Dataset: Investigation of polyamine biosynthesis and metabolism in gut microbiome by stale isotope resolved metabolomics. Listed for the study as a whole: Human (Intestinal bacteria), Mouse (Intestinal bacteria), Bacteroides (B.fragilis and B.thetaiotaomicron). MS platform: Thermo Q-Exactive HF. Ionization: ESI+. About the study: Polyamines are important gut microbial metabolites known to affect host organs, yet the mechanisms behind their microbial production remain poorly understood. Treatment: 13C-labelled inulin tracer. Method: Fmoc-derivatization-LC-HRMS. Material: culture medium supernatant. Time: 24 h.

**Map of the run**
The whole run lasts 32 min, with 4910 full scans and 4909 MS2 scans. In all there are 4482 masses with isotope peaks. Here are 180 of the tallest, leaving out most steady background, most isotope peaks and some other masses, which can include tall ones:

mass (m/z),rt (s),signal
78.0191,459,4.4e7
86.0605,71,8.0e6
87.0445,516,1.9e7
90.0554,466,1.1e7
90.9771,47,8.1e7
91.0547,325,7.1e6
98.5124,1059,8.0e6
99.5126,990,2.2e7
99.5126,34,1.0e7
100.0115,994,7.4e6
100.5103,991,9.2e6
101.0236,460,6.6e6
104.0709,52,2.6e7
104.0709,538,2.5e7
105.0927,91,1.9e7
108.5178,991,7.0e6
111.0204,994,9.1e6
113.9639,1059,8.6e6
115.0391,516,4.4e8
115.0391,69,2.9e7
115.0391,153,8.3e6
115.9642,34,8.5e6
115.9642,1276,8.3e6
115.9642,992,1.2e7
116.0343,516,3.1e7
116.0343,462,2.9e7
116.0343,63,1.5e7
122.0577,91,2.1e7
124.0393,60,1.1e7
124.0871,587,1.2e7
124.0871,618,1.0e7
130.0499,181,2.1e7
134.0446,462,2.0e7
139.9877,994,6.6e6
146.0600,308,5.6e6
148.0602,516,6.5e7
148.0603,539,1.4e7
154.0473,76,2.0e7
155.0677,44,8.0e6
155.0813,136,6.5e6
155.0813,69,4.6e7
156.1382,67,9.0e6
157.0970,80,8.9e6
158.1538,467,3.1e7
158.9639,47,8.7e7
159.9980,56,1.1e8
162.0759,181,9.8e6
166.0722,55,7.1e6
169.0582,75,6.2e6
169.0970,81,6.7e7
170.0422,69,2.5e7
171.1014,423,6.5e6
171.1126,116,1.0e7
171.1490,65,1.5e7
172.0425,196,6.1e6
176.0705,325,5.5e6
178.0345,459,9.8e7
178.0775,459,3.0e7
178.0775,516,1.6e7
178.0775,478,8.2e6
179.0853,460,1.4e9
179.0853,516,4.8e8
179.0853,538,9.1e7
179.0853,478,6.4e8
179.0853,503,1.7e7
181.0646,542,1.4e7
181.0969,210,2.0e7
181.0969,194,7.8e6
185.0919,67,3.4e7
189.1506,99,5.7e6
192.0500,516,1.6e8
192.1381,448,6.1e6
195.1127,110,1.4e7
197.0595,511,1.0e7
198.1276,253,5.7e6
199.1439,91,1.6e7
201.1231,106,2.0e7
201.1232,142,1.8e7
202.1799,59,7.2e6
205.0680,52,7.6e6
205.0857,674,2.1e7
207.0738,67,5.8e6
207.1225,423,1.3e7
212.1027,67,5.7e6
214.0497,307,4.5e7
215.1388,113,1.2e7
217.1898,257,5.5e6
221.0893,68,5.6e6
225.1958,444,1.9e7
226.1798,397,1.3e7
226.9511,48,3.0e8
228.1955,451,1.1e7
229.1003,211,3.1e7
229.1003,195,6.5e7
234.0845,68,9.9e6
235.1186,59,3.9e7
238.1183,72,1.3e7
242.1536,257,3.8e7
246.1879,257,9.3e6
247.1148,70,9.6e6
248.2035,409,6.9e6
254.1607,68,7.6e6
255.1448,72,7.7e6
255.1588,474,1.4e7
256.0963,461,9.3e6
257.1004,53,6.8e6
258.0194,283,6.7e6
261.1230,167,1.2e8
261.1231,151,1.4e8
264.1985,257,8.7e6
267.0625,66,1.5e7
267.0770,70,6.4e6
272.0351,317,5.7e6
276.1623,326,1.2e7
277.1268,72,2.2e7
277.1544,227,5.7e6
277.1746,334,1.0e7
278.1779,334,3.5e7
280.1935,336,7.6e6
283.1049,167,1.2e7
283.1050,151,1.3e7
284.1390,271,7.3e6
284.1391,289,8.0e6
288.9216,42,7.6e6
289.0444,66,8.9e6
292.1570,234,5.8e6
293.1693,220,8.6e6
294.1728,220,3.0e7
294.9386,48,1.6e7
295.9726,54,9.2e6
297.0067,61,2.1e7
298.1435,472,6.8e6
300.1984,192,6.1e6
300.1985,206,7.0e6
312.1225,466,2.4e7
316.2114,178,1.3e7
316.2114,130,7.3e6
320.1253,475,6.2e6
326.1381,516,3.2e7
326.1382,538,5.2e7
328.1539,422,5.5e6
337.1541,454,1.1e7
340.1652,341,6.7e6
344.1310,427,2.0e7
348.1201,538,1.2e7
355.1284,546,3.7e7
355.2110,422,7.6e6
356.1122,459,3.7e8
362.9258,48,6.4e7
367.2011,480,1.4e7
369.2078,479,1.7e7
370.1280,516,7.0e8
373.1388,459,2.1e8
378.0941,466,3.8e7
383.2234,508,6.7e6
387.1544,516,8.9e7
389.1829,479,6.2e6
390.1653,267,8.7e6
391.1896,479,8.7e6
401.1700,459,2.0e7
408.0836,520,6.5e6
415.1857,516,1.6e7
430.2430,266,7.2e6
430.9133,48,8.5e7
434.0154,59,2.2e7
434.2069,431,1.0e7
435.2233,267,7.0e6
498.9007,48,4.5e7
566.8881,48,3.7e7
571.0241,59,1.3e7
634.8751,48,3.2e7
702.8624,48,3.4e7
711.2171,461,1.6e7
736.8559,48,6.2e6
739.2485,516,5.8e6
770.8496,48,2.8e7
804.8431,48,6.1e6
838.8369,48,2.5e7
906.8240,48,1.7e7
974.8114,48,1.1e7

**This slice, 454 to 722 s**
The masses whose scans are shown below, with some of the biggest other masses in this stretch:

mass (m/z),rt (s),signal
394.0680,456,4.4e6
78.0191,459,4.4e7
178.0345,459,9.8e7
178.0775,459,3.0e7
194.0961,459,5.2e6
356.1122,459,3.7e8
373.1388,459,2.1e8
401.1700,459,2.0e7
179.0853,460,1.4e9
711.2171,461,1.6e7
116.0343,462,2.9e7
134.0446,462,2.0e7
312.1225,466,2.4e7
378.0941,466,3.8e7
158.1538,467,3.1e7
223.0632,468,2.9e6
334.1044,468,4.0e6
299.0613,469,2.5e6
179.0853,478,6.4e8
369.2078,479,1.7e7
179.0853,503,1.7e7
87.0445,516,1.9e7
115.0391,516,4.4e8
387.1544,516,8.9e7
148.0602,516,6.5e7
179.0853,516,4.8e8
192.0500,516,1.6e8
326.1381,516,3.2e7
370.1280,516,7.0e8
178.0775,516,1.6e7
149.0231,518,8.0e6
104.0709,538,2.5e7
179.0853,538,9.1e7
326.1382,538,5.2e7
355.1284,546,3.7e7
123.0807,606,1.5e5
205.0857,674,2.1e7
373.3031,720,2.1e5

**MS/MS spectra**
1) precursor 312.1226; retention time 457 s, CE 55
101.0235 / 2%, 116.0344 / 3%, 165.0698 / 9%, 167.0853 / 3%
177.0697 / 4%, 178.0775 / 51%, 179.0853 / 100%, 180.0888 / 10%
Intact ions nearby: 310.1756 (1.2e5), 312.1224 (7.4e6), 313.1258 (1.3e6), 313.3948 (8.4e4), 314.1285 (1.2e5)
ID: Ion formula C18H18NO4+; adduct and structure open. Estimated probability 0.98.
Fragment ions:
  179.0853 C14H11+ loss of C4H7NO4
  178.0775 C14H10+•
  165.0698 C13H9+ loss of C5H9NO4

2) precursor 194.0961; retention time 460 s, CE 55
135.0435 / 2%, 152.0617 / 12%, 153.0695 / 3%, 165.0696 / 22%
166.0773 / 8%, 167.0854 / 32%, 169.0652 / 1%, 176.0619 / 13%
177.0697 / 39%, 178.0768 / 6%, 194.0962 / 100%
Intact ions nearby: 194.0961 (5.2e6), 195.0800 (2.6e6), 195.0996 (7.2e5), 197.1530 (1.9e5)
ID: Ion formula C14H12N+; adduct and structure open. Estimated probability 1.00.
Fragment ions:
  194.0962 C14H12N+ precursor
  177.0697 C14H9+ loss of NH3
  176.0619 C14H8+•
  167.0854 C13H11+ loss of HCN
  166.0773 C13H10+•
  165.0696 C13H9+ loss of CH3N
  153.0695 C12H9+ loss of C2H3N
  152.0617 C12H8+•

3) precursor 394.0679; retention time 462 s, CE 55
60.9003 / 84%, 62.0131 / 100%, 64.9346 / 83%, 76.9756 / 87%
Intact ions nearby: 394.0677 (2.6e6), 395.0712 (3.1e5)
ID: Ion formula probably C19H17KNO6+. Another ion of the same compound would help confirm this. Much of the strong signal is not assigned to this ion.

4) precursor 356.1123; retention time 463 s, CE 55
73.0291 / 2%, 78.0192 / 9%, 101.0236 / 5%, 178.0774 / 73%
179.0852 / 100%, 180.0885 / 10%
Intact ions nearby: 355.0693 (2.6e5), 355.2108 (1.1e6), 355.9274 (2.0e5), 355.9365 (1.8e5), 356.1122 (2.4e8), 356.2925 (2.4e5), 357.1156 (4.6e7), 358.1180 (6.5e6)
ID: Elutes with scan 3, and together they fit one molecule, C19H17NO6, as [M+K]+ there and [M+H]+ here. The ion is then C19H18NO6+.
Fragment ions:
  179.0852 C14H11+ loss of C5H7NO6
  178.0774 C14H10+•
  101.0236 C4H5O3+
  78.0192 CH4NO3+

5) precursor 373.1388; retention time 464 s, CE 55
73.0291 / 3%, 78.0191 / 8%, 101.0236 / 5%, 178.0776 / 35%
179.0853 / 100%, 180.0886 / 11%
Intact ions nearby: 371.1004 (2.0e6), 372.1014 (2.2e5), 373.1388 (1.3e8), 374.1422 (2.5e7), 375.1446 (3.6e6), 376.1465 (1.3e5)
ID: Elutes with scan 3, and together they fit one molecule, C19H17NO6, as [M+K]+ there and [M+NH4]+ here. That would make the ion C19H21N2O6+.
Fragment ions:
  179.0853 C14H11+ loss of C5H10N2O6
  178.0776 C14H10+•
  101.0236 C4H5O3+
  78.0191 CH4NO3+
Possible structures for C19H17NO6 [M+NH4]+ (probability):
  O=C(O)CCC(=O)NOC(=O)OCC1c2ccccc2-c2ccccc21, p=0.17
  O=C(O)CCC(=O)ONC(=O)OCC1c2ccccc2-c2ccccc21 (in silico), p=0.06
  O=C(O)CCC(=O)NOC(=O)OCc1cccc2c1Cc1ccccc1-2, p=0.03
  not listed, p=0.74

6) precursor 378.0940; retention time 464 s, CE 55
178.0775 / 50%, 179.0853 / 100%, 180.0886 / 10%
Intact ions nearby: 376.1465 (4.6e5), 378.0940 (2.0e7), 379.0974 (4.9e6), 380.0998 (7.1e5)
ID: C19H17NNaO6+; most likely C19H17NO6 as [M+Na]+. No structure assigned. Another ion of the same compound would help confirm this. Estimated probability 0.75.
Fragment ions:
  179.0853 C14H11+ loss of C5H6NNaO6
  178.0775 C14H10+•

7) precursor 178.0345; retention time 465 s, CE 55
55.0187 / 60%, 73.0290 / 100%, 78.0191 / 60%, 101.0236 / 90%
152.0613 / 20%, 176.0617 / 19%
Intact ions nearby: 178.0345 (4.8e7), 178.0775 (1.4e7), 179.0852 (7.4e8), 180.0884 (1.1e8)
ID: Ion formula probably C5H8NO6+. Estimated probability 0.74.
Fragment ions:
  101.0236 C4H5O3+ loss of CH3NO3
  78.0191 CH4NO3+ loss of C4H4O3
  73.0290 C3H5O2+ loss of C2H3NO4
  55.0187 C3H3O+ loss of C2H5NO5

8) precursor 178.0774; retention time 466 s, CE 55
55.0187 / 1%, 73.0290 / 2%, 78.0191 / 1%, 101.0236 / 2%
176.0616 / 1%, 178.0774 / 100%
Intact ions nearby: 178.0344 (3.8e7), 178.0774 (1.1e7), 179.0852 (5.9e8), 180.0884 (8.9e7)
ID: Appears at about the same time as scan 5, which has this ion among its fragments, so it may be a piece broken off in the ion source. Without that clue: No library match. No confident formula. The spectrum may be mixed.

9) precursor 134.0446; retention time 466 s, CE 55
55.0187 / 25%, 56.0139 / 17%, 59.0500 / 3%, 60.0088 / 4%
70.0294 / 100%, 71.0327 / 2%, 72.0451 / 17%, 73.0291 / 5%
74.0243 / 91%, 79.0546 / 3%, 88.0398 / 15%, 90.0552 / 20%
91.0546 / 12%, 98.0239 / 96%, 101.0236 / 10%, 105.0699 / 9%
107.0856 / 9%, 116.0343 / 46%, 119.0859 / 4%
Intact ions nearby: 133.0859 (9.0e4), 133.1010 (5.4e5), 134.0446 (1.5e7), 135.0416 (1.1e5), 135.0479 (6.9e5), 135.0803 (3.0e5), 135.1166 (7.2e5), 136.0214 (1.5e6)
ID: C4H8NO4+; most likely C4H7NO4 as [M+H]+. No structure assigned. Estimated probability 0.97.
Fragment ions:
  116.0343 C4H6NO3+ loss of H2O
  98.0239 C4H4NO2+ loss of 2 H2O
  90.0552 C3H8NO2+ loss of CO2
  88.0398 C3H6NO2+ loss of CH2O2
  74.0243 C2H4NO2+ loss of C2H4O2
  73.0291 C3H5O2+ loss of CH3NO2
  72.0451 C3H6NO+ loss of CH2O3
  70.0294 C3H4NO+ loss of CH2O2 + H2O
  56.0139 C2H2NO+ loss of C2H6O3
  55.0187 C3H3O+ loss of CH5NO3

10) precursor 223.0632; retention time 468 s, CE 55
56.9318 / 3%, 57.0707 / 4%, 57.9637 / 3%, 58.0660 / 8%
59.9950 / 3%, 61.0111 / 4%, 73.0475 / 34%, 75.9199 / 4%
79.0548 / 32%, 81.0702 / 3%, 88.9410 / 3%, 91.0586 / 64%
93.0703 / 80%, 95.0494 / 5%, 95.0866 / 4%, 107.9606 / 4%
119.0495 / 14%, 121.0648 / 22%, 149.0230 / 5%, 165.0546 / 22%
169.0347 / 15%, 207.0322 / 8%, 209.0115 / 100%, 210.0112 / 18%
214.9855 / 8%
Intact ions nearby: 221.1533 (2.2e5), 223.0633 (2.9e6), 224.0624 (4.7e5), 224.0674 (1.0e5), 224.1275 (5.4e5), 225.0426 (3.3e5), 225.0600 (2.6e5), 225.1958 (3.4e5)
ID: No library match. No confident formula. Fragments with one fitting formula: 121.0648 C8H9O+, 95.0494 C6H7O+, 93.0703 C7H9+, 79.0548 C6H7+.

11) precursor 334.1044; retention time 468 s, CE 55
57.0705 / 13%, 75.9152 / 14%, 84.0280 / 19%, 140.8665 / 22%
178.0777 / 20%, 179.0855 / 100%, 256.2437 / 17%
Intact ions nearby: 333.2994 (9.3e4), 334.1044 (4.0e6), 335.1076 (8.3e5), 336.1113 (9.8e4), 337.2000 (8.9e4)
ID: C18H17NNaO4+; most likely C18H17NO4 as [M+Na]+. No structure assigned. Another ion of the same compound would help confirm this. Estimated probability 0.88.
Fragment ions:
  179.0855 C14H11+ loss of C4H6NNaO4
  178.0777 C14H10+•
  57.0705 C4H9+

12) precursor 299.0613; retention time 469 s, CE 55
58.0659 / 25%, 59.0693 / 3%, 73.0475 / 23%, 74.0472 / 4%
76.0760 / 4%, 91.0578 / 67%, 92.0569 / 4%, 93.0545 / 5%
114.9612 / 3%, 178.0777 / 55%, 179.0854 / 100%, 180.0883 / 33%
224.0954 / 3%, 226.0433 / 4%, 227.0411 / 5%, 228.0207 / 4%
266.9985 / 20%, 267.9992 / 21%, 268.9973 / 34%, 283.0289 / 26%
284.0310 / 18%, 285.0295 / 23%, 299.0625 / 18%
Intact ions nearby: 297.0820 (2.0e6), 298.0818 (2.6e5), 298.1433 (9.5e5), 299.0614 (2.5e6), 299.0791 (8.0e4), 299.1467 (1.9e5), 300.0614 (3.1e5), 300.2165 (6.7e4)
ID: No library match. Candidate ion formulas, none certain: C12H16N2O3PS+, score 0.12.

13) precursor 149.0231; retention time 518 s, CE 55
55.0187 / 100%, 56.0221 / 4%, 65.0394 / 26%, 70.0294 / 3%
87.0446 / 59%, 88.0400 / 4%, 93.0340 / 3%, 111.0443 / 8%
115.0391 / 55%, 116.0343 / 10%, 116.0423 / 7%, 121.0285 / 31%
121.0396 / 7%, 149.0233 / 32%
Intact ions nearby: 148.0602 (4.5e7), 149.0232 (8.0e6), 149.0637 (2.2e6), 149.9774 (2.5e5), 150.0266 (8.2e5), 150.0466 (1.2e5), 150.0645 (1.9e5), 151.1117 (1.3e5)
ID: Ion formula C8H5O3+; adduct and structure open.

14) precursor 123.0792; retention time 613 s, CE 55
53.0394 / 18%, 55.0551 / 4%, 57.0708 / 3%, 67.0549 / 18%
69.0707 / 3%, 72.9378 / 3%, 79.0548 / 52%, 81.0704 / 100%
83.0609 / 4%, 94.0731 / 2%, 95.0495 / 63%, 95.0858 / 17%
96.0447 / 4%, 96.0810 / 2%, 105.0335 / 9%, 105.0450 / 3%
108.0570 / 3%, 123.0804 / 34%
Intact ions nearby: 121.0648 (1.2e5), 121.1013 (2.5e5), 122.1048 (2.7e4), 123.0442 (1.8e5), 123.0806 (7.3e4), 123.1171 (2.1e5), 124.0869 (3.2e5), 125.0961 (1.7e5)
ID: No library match. No confident formula. Fragments with one fitting formula: 95.0858 C7H11+, 95.0495 C6H7O+, 81.0704 C6H9+, 79.0548 C6H7+. The spectrum may be mixed.

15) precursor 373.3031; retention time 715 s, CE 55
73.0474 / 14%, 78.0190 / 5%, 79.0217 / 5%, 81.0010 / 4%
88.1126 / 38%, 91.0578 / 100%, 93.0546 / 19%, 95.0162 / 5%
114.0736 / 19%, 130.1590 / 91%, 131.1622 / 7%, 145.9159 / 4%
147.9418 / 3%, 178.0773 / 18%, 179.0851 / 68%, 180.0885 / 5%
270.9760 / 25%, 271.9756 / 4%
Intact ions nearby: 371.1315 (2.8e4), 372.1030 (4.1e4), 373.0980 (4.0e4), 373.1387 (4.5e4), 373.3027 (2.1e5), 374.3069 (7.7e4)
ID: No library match. No confident formula. Fragments with one fitting formula: 130.1590 C8H20N+, 93.0546 C3H9O3+, 88.1126 C5H14N+.

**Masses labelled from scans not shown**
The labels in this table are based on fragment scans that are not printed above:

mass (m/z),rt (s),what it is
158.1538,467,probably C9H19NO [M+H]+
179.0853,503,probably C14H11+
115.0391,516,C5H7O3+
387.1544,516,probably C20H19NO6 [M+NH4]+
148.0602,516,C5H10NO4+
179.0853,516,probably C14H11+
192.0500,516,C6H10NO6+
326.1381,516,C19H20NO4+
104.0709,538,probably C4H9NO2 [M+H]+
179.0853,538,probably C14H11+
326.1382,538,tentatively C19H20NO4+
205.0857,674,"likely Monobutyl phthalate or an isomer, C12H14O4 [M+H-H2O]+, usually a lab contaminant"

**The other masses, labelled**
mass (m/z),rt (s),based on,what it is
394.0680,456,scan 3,tentatively C19H17KNO6+ (the spectrum may be mixed)
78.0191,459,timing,probably an in-source fragment of the molecule that gives 178.0345 (tentatively C5H8NO6+)
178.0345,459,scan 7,tentatively C5H8NO6+
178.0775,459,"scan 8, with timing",probably an in-source fragment of the molecule that gives 373.1388 (C19H17NO6)
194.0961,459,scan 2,C14H12N+
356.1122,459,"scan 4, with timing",probably [M+H]+ of the molecule that gives 373.1388 (C19H17NO6)
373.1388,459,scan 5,probably C19H17NO6 [M+NH4]+
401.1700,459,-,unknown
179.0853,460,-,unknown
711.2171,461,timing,probably [2M+H]+ of the molecule that gives 373.1388 (C19H17NO6)
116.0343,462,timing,probably [M+H-H2O]+ of the molecule that gives 134.0446 (C4H7NO4)
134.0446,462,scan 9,probably C4H7NO4 [M+H]+
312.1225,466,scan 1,C18H18NO4+
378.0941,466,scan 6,probably C19H17NO6 [M+Na]+
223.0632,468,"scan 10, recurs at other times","unknown (perhaps background, or a peak's tail)"
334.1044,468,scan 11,probably C18H17NO4 [M+Na]+
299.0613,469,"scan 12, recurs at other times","unknown (perhaps background, or a peak's tail)"
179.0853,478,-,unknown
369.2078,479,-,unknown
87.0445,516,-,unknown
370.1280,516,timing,probably [M+H]+ of the molecule that gives 387.1544 (C20H19NO6)
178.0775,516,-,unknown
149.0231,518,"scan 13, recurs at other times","probably C8H5O3+ (perhaps background, or a peak's tail)"
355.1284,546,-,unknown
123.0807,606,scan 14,unknown
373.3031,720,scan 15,unknown

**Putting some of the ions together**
- At 459 s, 4 masses probably come from one molecule, C19H17NO6: 373.1388 [M+NH4]+, 356.1122 [M+H]+, 711.2171 [2M+H]+ and 178.0775 fragment.
- At 462 s, 2 masses probably come from one molecule, C4H7NO4: 134.0446 [M+H]+ and 116.0343 [M+H-H2O]+.
- At 516 s, 2 masses probably come from one molecule, C20H19NO6: 387.1544 [M+NH4]+ and 370.1280 [M+H]+.